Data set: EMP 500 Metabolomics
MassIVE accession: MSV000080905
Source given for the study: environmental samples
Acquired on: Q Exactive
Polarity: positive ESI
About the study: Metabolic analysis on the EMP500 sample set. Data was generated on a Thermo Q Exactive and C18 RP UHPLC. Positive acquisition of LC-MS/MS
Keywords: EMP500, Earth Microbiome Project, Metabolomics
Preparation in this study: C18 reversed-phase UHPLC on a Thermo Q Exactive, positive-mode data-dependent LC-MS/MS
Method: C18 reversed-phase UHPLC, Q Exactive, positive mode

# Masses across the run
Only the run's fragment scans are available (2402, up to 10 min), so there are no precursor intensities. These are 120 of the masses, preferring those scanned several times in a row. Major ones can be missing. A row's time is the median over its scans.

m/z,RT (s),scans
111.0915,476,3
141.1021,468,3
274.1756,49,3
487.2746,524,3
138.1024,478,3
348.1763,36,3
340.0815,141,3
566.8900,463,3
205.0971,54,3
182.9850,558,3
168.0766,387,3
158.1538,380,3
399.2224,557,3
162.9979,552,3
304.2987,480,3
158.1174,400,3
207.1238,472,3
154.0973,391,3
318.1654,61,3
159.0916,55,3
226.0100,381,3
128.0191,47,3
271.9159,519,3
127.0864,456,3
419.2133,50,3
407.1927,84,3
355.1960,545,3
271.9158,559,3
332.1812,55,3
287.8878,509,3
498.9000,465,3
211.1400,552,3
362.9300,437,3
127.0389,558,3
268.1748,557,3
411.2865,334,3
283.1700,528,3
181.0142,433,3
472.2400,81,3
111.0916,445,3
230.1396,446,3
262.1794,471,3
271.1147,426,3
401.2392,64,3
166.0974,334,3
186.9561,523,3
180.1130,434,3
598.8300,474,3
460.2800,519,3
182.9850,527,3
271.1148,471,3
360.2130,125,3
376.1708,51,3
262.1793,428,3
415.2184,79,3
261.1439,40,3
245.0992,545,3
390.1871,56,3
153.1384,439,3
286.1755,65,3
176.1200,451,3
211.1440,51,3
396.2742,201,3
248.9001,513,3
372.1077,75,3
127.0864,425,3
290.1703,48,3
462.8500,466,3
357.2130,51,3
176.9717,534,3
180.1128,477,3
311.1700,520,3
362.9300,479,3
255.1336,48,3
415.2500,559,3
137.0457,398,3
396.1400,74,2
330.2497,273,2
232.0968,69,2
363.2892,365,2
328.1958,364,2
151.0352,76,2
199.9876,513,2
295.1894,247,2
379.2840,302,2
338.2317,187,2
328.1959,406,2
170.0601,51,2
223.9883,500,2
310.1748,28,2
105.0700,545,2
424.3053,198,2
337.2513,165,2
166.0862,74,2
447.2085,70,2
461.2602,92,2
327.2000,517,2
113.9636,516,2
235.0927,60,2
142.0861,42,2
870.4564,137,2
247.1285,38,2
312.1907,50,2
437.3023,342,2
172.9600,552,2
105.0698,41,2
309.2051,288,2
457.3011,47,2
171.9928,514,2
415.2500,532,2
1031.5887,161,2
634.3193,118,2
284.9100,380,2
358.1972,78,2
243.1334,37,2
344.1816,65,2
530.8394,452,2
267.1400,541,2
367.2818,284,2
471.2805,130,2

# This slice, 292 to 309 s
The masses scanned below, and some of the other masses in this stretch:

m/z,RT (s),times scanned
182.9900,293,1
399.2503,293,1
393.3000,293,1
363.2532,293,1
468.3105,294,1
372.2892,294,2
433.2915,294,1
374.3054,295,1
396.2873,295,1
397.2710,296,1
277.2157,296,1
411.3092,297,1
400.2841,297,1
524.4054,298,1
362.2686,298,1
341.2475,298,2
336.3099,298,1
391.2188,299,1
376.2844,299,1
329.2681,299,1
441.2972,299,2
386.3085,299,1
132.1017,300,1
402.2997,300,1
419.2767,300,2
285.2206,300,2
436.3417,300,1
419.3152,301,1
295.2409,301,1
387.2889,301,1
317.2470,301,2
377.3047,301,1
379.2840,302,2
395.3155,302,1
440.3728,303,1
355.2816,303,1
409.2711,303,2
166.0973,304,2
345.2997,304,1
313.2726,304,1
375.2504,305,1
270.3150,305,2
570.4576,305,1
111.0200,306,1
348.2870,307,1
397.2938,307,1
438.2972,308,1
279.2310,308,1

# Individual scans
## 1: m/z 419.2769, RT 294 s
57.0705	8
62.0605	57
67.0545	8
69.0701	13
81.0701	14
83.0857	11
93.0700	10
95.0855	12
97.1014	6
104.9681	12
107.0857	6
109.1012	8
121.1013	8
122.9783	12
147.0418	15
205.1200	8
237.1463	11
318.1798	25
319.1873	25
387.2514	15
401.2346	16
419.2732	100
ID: Losses from the precursor: CH4O to 387.2514. By mass alone: 121.1013 C9H13+, 109.1012 C8H13+, 107.0857 C8H11+, 97.1014 C7H13+, 95.0855 C7H11+, 93.0700 C7H9+, 83.0857 C6H11+, 81.0701 C6H9+, 69.0701 C5H9+, 67.0545 C5H7+, 62.0605 C2H8NO+, 57.0705 C4H9+.

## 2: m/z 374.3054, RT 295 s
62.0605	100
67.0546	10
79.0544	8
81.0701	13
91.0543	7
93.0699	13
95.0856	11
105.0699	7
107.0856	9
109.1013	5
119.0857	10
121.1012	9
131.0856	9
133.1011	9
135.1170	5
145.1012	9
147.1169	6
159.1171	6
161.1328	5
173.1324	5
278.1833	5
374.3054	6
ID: N-acylethanolamine; NAE 22:5; C24H39NO2; [M+H]+. Double-bond position and branching are not determined.
Assigned peaks: 62.0605 = C2H8NO+ | 67.0546 = C5H7+ | 79.0544 = C6H7+ | 81.0701 = C6H9+ | 91.0543 = C7H7+ | 93.0699 = C7H9+ | 95.0856 = C7H11+ | 105.0699 = C8H9+ | 107.0856 = C8H11+ | 109.1013 = C8H13+ | 119.0857 = C9H11+ | 121.1012 = C9H13+ | 131.0856 = C10H11+ | 133.1011 = C10H13+ | 135.1170 = C10H15+ | 145.1012 = C11H13+ | 147.1169 = C11H15+ | 159.1171 = C12H15+ | 161.1328 = C12H17+ | 173.1324 = C13H17+ | 374.3054 = C24H40NO2+ precursor

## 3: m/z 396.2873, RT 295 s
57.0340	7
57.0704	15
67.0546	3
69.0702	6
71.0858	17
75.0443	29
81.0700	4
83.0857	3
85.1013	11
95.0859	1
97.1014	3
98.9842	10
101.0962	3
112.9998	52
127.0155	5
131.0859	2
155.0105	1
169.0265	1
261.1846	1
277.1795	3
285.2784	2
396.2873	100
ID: Comes out with scan 2, and together they fit one molecule, C24H39NO2, as [M+H]+ there and [M+Na]+ here. Probably NAE 22:5, C24H39NO2, as [M+Na]+. This ion alone may not settle the call. (p = 0.80).
Assigned peaks: 57.0340 = C3H5O+ | 57.0704 = C4H9+ | 67.0546 = C5H7+ | 69.0702 = C5H9+ | 71.0858 = C5H11+ | 75.0443 = C3H7O2+ | 81.0700 = C6H9+ | 83.0857 = C6H11+ | 85.1013 = C6H13+ | 97.1014 = C7H13+ | 101.0962 = C6H13O+ | 127.0155 = C7H4NaO+ | 396.2873 = C24H39NNaO2+ precursor

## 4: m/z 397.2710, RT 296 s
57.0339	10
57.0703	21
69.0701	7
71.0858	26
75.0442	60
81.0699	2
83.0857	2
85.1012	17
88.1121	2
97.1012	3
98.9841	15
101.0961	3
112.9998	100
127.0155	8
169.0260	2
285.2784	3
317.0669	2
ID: Likely formula C19H41O6P ([M+H]+, ion C19H42O6P+). (p = 0.93).
Structure candidates for C19H41O6P [M+H]+, most likely first: CCCCCCCCCCCCCCCOCC(O)COP(=O)(O)OC (in silico) 0.13 | other 0.87
Assigned peaks: 57.0339 = C3H5O+ | 57.0703 = C4H9+ | 69.0701 = C5H9+ | 71.0858 = C5H11+ | 75.0442 = C3H7O2+ | 85.1012 = C6H13+ | 98.9841 = H4O4P+ | 112.9998 = CH6O4P+ | 127.0155 = C2H8O4P+

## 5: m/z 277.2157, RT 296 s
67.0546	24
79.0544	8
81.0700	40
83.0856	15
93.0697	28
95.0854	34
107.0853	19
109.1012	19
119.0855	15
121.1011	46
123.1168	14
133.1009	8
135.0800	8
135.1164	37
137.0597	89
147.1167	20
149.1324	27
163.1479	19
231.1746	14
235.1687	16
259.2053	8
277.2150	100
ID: Ion formula C18H29O2+; adduct and structure open. (p = 1.00).
Assigned peaks: 67.0546 = C5H7+ | 79.0544 = C6H7+ | 81.0700 = C6H9+ | 83.0856 = C6H11+ | 93.0697 = C7H9+ | 95.0854 = C7H11+ | 107.0853 = C8H11+ | 109.1012 = C8H13+ | 119.0855 = C9H11+ | 121.1011 = C9H13+ | 123.1168 = C9H15+ | 133.1009 = C10H13+ | 135.0800 = C9H11O+ | 135.1164 = C10H15+ | 137.0597 = C8H9O2+ | 147.1167 = C11H15+ | 149.1324 = C11H17+ | 163.1479 = C12H19+ | 231.1746 = C16H23O+ | 235.1687 = C15H23O2+ | 259.2053 = C18H27O+ | 277.2150 = C18H29O2+ precursor

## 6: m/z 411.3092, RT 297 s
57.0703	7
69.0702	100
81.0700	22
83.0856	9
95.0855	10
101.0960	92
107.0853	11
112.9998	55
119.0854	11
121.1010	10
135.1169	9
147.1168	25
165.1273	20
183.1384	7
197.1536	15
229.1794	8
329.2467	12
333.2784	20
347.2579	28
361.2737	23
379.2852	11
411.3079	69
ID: Best ion formula, uncertain: C24H43O5+. (p = 0.89).
Assigned peaks: 57.0703 = C4H9+ | 69.0702 = C5H9+ | 81.0700 = C6H9+ | 83.0856 = C6H11+ | 95.0855 = C7H11+ | 101.0960 = C6H13O+ | 107.0853 = C8H11+ | 119.0854 = C9H11+ | 121.1010 = C9H13+ | 135.1169 = C10H15+ | 147.1168 = C11H15+ | 165.1273 = C11H17O+ | 183.1384 = C11H19O2+ | 197.1536 = C12H21O2+ | 229.1794 = C13H25O3+ | 329.2467 = C22H33O2+ | 333.2784 = C22H37O2+ | 347.2579 = C22H35O3+ | 361.2737 = C23H37O3+ | 379.2852 = C23H39O4+ | 411.3079 = C24H43O5+ precursor

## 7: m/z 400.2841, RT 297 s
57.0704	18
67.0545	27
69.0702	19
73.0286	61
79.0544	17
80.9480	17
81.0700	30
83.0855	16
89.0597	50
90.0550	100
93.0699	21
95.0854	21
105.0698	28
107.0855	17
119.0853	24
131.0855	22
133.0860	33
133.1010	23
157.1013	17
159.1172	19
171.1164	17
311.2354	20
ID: A weak lead: FA 22:6 amide of alanine, C25H37NO3, [M+H]+. (p = 0.68).
Assigned peaks: 57.0704 = C4H9+ | 67.0545 = C5H7+ | 69.0702 = C5H9+ | 73.0286 = C3H5O2+ | 79.0544 = C6H7+ | 81.0700 = C6H9+ | 83.0855 = C6H11+ | 90.0550 = C3H8NO2+ | 93.0699 = C7H9+ | 95.0854 = C7H11+ | 105.0698 = C8H9+ | 107.0855 = C8H11+ | 119.0853 = C9H11+ | 131.0855 = C10H11+ | 133.1010 = C10H13+ | 157.1013 = C12H13+ | 159.1172 = C12H15+ | 171.1164 = C13H15+ | 311.2354 = C22H31O+

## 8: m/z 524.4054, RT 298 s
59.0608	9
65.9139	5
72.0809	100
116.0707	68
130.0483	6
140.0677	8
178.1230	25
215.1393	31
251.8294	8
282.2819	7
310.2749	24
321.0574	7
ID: Likely formula C29H53N3O5 ([M+H]+, ion C29H54N3O5+). (p = 0.96).
Structure candidates for C29H53N3O5 [M+H]+, most likely first: CCCCCCCCCCCCCC(=O)NC(C(=O)NC(C(=O)N1CCCC1C(=O)O)C(C)C)C(C)C (in silico) 0.09 | CC(C)CCCCCCCCCCC(=O)NC(C(=O)NC(C(=O)N1CCCC1C(=O)O)C(C)C)C(C)C (in silico) 0.03 | other 0.88
Assigned peaks: 59.0608 = C2H7N2+ | 72.0809 = C4H10N+ | 116.0707 = C5H10NO2+ | 178.1230 = C11H16NO+ | 215.1393 = C10H19N2O3+ | 310.2749 = C19H36NO2+

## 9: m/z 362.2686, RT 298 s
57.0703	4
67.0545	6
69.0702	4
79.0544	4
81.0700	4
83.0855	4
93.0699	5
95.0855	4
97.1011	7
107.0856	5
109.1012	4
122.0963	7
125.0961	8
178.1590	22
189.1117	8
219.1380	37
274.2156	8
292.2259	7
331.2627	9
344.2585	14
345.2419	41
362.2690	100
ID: Ion formula C22H36NO3+; adduct and structure open. (p = 0.99).
Assigned peaks: 57.0703 = C4H9+ | 67.0545 = C5H7+ | 69.0702 = C5H9+ | 79.0544 = C6H7+ | 81.0700 = C6H9+ | 83.0855 = C6H11+ | 93.0699 = C7H9+ | 95.0855 = C7H11+ | 97.1011 = C7H13+ | 107.0856 = C8H11+ | 109.1012 = C8H13+ | 122.0963 = C8H12N+ | 125.0961 = C8H13O+ | 178.1590 = C12H20N+ | 219.1380 = C14H19O2+ | 274.2156 = C18H28NO+ | 292.2259 = C18H30NO2+ | 344.2585 = C22H34NO2+ | 345.2419 = C22H33O3+ | 362.2690 = C22H36NO3+ precursor

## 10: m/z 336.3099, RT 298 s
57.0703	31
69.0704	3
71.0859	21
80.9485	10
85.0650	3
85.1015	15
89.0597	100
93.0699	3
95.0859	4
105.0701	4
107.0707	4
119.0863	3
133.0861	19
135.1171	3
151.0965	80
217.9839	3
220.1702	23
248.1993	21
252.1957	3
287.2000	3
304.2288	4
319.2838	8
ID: [M+NH4]+ of C18H38O4; probably Triethylene Glycol Monododecyl Ether, CCCCCCCCCCCCOCCOCCOCCO or a near isomer. (p = 0.76). Likely class: Organooxygen compounds.
Assigned peaks: 57.0703 = C4H9+ | 71.0859 = C5H11+ | 85.1015 = C6H13+ | 95.0859 = C7H11+ | 151.0965 = C6H15O4+ | 319.2838 = C18H39O4+

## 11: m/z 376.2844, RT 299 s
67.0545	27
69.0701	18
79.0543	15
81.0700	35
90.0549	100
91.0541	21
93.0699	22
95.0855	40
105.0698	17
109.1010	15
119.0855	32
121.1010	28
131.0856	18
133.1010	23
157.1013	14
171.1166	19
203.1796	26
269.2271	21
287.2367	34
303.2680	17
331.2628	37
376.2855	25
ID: A weak lead: FA 20:4 amide of alanine, C23H37NO3, [M+H]+. (p = 0.78).
Assigned peaks: 67.0545 = C5H7+ | 69.0701 = C5H9+ | 79.0543 = C6H7+ | 81.0700 = C6H9+ | 90.0549 = C3H8NO2+ | 91.0541 = C7H7+ | 93.0699 = C7H9+ | 95.0855 = C7H11+ | 105.0698 = C8H9+ | 109.1010 = C8H13+ | 119.0855 = C9H11+ | 121.1010 = C9H13+ | 131.0856 = C10H11+ | 133.1010 = C10H13+ | 157.1013 = C12H13+ | 171.1166 = C13H15+ | 203.1796 = C15H23+ | 269.2271 = C20H29+ | 287.2367 = C20H31O+ | 303.2680 = C21H35O+ | 331.2628 = C22H35O2+ | 376.2855 = C23H38NO3+ precursor

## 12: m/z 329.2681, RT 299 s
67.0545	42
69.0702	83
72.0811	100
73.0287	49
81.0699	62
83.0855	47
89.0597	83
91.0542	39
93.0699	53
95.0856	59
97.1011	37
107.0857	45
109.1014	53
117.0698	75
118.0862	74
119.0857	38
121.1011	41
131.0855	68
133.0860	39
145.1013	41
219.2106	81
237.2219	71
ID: Likely formula C19H36O4 ([M+H]+, ion C19H37O4+). (p = 0.77).
Assigned peaks: 67.0545 = C5H7+ | 69.0702 = C5H9+ | 73.0287 = C3H5O2+ | 81.0699 = C6H9+ | 83.0855 = C6H11+ | 91.0542 = C7H7+ | 93.0699 = C7H9+ | 95.0856 = C7H11+ | 97.1011 = C7H13+ | 107.0857 = C8H11+ | 109.1014 = C8H13+ | 117.0698 = C9H9+ | 119.0857 = C9H11+ | 121.1011 = C9H13+ | 131.0855 = C10H11+ | 145.1013 = C11H13+ | 219.2106 = C16H27+ | 237.2219 = C16H29O+

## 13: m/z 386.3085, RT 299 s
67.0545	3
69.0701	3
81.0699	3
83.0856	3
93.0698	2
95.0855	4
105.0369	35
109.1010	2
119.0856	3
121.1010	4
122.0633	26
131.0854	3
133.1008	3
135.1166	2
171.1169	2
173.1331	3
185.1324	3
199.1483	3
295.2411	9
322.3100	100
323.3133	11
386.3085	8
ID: Likely formula C22H43NO2S ([M+H]+, ion C22H44NO2S+). (p = 0.78).
Structure candidates for C22H43NO2S [M+H]+, most likely first: CCCCCCCCC=CCCCCCCCC(=O)NCCCS(C)=O (in silico) 0.19 | other 0.81
Assigned peaks: 105.0369 = C4H9OS+ | 122.0633 = C4H12NOS+ | 322.3100 = C21H40NO+ | 386.3085 = C22H44NO2S+ precursor

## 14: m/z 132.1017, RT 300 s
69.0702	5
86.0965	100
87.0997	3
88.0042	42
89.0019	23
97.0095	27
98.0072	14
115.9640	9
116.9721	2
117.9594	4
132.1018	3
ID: Likely formula C6H13NO2 ([M+H]+, ion C6H14NO2+). Much of the strong signal is not assigned to this ion.

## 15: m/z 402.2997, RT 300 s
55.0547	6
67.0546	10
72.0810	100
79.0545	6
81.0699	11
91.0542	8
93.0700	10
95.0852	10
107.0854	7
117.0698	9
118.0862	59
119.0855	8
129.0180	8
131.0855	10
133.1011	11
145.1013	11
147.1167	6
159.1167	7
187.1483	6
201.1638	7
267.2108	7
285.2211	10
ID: Likely formula C25H39NO3 ([M+H]+, ion C25H40NO3+). (p = 0.84).
Assigned peaks: 55.0547 = C4H7+ | 67.0546 = C5H7+ | 72.0810 = C4H10N+ | 79.0545 = C6H7+ | 81.0699 = C6H9+ | 91.0542 = C7H7+ | 93.0700 = C7H9+ | 95.0852 = C7H11+ | 107.0854 = C8H11+ | 117.0698 = C9H9+ | 118.0862 = C5H12NO2+ | 119.0855 = C9H11+ | 131.0855 = C10H11+ | 133.1011 = C10H13+ | 145.1013 = C11H13+ | 147.1167 = C11H15+ | 159.1167 = C12H15+ | 187.1483 = C14H19+ | 201.1638 = C15H21+ | 267.2108 = C20H27+ | 285.2211 = C20H29O+

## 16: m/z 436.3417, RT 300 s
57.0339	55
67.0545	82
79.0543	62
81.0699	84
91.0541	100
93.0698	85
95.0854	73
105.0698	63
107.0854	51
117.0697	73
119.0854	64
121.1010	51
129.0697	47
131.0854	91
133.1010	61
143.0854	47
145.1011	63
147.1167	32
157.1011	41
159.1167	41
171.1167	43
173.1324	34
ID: A weak lead: MG 23:5, C26H42O4, [M+NH4]+. (p = 0.64).
Assigned peaks: 57.0339 = C3H5O+ | 67.0545 = C5H7+ | 79.0543 = C6H7+ | 81.0699 = C6H9+ | 91.0541 = C7H7+ | 93.0698 = C7H9+ | 95.0854 = C7H11+ | 105.0698 = C8H9+ | 107.0854 = C8H11+ | 117.0697 = C9H9+ | 119.0854 = C9H11+ | 121.1010 = C9H13+ | 129.0697 = C10H9+ | 131.0854 = C10H11+ | 133.1010 = C10H13+ | 143.0854 = C11H11+ | 145.1011 = C11H13+ | 147.1167 = C11H15+ | 157.1011 = C12H13+ | 159.1167 = C12H15+ | 171.1167 = C13H15+ | 173.1324 = C13H17+

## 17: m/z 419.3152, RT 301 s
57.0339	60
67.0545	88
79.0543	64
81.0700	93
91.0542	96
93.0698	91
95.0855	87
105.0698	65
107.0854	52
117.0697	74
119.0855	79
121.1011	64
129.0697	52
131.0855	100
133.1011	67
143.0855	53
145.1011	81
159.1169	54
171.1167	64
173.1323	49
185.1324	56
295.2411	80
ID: Elutes with scan 16, and the two masses fit one molecule, C26H42O4, as [M+NH4]+ there and [M+H]+ here. So this ion is probably C26H43O4+.
Structure candidates for C26H42O4 [M+H]+, most likely first: CCC=CCC=CCC=CCC=CCC=CCC=CCC(COCC(O)CO)OC 0.34 | other 0.66
Assigned peaks: 57.0339 = C3H5O+ | 67.0545 = C5H7+ | 79.0543 = C6H7+ | 81.0700 = C6H9+ | 91.0542 = C7H7+ | 93.0698 = C7H9+ | 95.0855 = C7H11+ | 105.0698 = C8H9+ | 107.0854 = C8H11+ | 117.0697 = C9H9+ | 119.0855 = C9H11+ | 121.1011 = C9H13+ | 129.0697 = C10H9+ | 131.0855 = C10H11+ | 133.1011 = C10H13+ | 143.0855 = C11H11+ | 145.1011 = C11H13+ | 159.1169 = C12H15+ | 171.1167 = C13H15+ | 173.1323 = C13H17+ | 185.1324 = C14H17+

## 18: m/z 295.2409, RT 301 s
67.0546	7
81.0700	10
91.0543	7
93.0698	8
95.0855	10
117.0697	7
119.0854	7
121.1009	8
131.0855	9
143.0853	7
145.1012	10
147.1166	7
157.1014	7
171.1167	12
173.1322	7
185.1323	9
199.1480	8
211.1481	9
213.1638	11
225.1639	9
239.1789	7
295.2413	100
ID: Ion formula C22H31+; adduct and structure open. (p = 0.92).
Assigned peaks: 67.0546 = C5H7+ | 81.0700 = C6H9+ | 91.0543 = C7H7+ | 93.0698 = C7H9+ | 95.0855 = C7H11+ | 117.0697 = C9H9+ | 119.0854 = C9H11+ | 121.1009 = C9H13+ | 131.0855 = C10H11+ | 143.0853 = C11H11+ | 145.1012 = C11H13+ | 147.1166 = C11H15+ | 157.1014 = C12H13+ | 171.1167 = C13H15+ | 173.1322 = C13H17+ | 185.1323 = C14H17+ | 199.1480 = C15H19+ | 211.1481 = C16H19+ | 213.1638 = C16H21+ | 225.1639 = C17H21+ | 239.1789 = C18H23+ | 295.2413 = C22H31+ precursor

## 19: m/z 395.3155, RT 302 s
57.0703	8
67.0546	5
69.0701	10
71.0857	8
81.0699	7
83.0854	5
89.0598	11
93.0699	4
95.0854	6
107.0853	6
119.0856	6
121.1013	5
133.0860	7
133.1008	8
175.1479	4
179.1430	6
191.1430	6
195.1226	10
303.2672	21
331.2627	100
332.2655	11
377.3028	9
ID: Ion formula C24H43O4+; adduct and structure open. (p = 1.00).
Assigned peaks: 57.0703 = C4H9+ | 67.0546 = C5H7+ | 69.0701 = C5H9+ | 71.0857 = C5H11+ | 81.0699 = C6H9+ | 83.0854 = C6H11+ | 93.0699 = C7H9+ | 95.0854 = C7H11+ | 107.0853 = C8H11+ | 119.0856 = C9H11+ | 121.1013 = C9H13+ | 133.1008 = C10H13+ | 175.1479 = C13H19+ | 179.1430 = C12H19O+ | 191.1430 = C13H19O+ | 303.2672 = C21H35O+ | 331.2627 = C22H35O2+

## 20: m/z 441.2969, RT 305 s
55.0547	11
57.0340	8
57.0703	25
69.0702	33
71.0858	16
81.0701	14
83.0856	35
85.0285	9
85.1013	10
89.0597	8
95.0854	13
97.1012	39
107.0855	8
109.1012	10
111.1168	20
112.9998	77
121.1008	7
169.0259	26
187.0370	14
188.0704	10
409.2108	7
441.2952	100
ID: Elutes with scan 16, and together they fit one molecule, C26H42O4, as [M+NH4]+ there and [M+Na]+ here. Without that clue: Formula candidates: C21H46O7P+, score 0.16. By mass alone: 121.1008 C9H13+, 111.1168 C8H15+, 109.1012 C8H13+, 107.0855 C8H11+, 97.1012 C7H13+, 95.0854 C7H11+, 89.0597 C4H9O2+, 85.1013 C6H13+, 85.0285 C4H5O2+, 83.0856 C6H11+, 81.0701 C6H9+, 71.0858 C5H11+, 69.0702 C5H9+, 57.0703 C4H9+, 57.0340 C3H5O+, 55.0547 C4H7+.

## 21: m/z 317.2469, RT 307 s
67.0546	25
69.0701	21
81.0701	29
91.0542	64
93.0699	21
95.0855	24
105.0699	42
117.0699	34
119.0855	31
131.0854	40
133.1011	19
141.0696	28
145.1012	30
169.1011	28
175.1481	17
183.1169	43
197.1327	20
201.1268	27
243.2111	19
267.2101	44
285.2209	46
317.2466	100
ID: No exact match. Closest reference: FA 20:4;O ([M+H-H2O]+ 303.2319), shifted by +14.0157 (+CH2). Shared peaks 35, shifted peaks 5. Ion formula C21H33O2+. Suggests one more CH2 (methylated form or homolog). The link is tentative.
Assigned peaks: 67.0546 = C5H7+ | 69.0701 = C5H9+ | 81.0701 = C6H9+ | 91.0542 = C7H7+ | 93.0699 = C7H9+ | 95.0855 = C7H11+ | 105.0699 = C8H9+ | 117.0699 = C9H9+ | 119.0855 = C9H11+ | 131.0854 = C10H11+ | 133.1011 = C10H13+ | 141.0696 = C11H9+ | 145.1012 = C11H13+ | 169.1011 = C13H13+ | 175.1481 = C13H19+ | 201.1268 = C14H17O+ | 243.2111 = C18H27+ | 267.2101 = C20H27+ | 285.2209 = C20H29O+ | 317.2466 = C21H33O2+ precursor

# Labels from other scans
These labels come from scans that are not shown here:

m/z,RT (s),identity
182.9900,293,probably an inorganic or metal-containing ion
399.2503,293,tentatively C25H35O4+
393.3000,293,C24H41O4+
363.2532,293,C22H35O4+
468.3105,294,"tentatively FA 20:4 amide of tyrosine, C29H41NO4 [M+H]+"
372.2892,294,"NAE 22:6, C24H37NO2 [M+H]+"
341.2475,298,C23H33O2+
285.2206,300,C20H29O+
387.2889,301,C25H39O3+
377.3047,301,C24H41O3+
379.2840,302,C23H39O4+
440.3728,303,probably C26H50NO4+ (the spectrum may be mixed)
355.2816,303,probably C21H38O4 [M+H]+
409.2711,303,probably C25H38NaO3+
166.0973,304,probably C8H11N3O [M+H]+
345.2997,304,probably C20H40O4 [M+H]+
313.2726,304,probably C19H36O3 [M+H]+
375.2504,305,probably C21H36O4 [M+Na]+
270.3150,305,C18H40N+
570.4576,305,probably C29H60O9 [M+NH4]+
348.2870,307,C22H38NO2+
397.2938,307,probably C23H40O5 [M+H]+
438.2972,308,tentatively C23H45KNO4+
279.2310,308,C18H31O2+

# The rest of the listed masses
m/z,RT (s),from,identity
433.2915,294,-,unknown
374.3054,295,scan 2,"NAE 22:5, C24H39NO2 [M+H]+"
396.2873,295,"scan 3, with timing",probably [M+Na]+ of the molecule that gives 374.3054 (NAE 22:5)
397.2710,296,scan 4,probably C19H41O6P [M+H]+
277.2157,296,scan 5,C18H29O2+
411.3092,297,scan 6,tentatively C24H43O5+
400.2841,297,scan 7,"tentatively FA 22:6 amide of alanine, C25H37NO3 [M+H]+"
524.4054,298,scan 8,probably C29H53N3O5 [M+H]+
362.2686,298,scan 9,C22H36NO3+
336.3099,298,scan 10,"likely Triethylene Glycol Monododecyl Ether or an isomer, C18H38O4 [M+NH4]+, usually a lab contaminant"
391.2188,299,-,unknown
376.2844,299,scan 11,"tentatively FA 20:4 amide of alanine, C23H37NO3 [M+H]+"
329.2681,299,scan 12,probably C19H36O4 [M+H]+
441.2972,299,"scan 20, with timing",probably [M+Na]+ of the molecule that gives 436.3417 (tentatively MG 23:5)
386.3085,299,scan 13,probably C22H43NO2S [M+H]+
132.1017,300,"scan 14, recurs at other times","probably C6H13NO2 [M+H]+ (the spectrum may be mixed) (perhaps background, or a peak's tail)"
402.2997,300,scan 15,probably C25H39NO3 [M+H]+
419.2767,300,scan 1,unknown
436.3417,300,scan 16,"tentatively MG 23:5, C26H42O4 [M+NH4]+"
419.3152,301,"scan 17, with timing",probably [M+H]+ of the molecule that gives 436.3417 (tentatively MG 23:5)
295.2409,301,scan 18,C22H31+
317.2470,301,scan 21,C21H33O2+
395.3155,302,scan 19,C24H43O4+
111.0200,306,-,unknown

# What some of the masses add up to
- At 295 s, 2 masses probably come from one molecule, NAE 22:5 (C24H39NO2): 374.3054 [M+H]+ and 396.2873 [M+Na]+.
- At 300 s, 3 masses probably come from one molecule, tentatively MG 23:5 (C26H42O4): 436.3417 [M+NH4]+, 419.3152 [M+H]+ and 441.2972 [M+Na]+.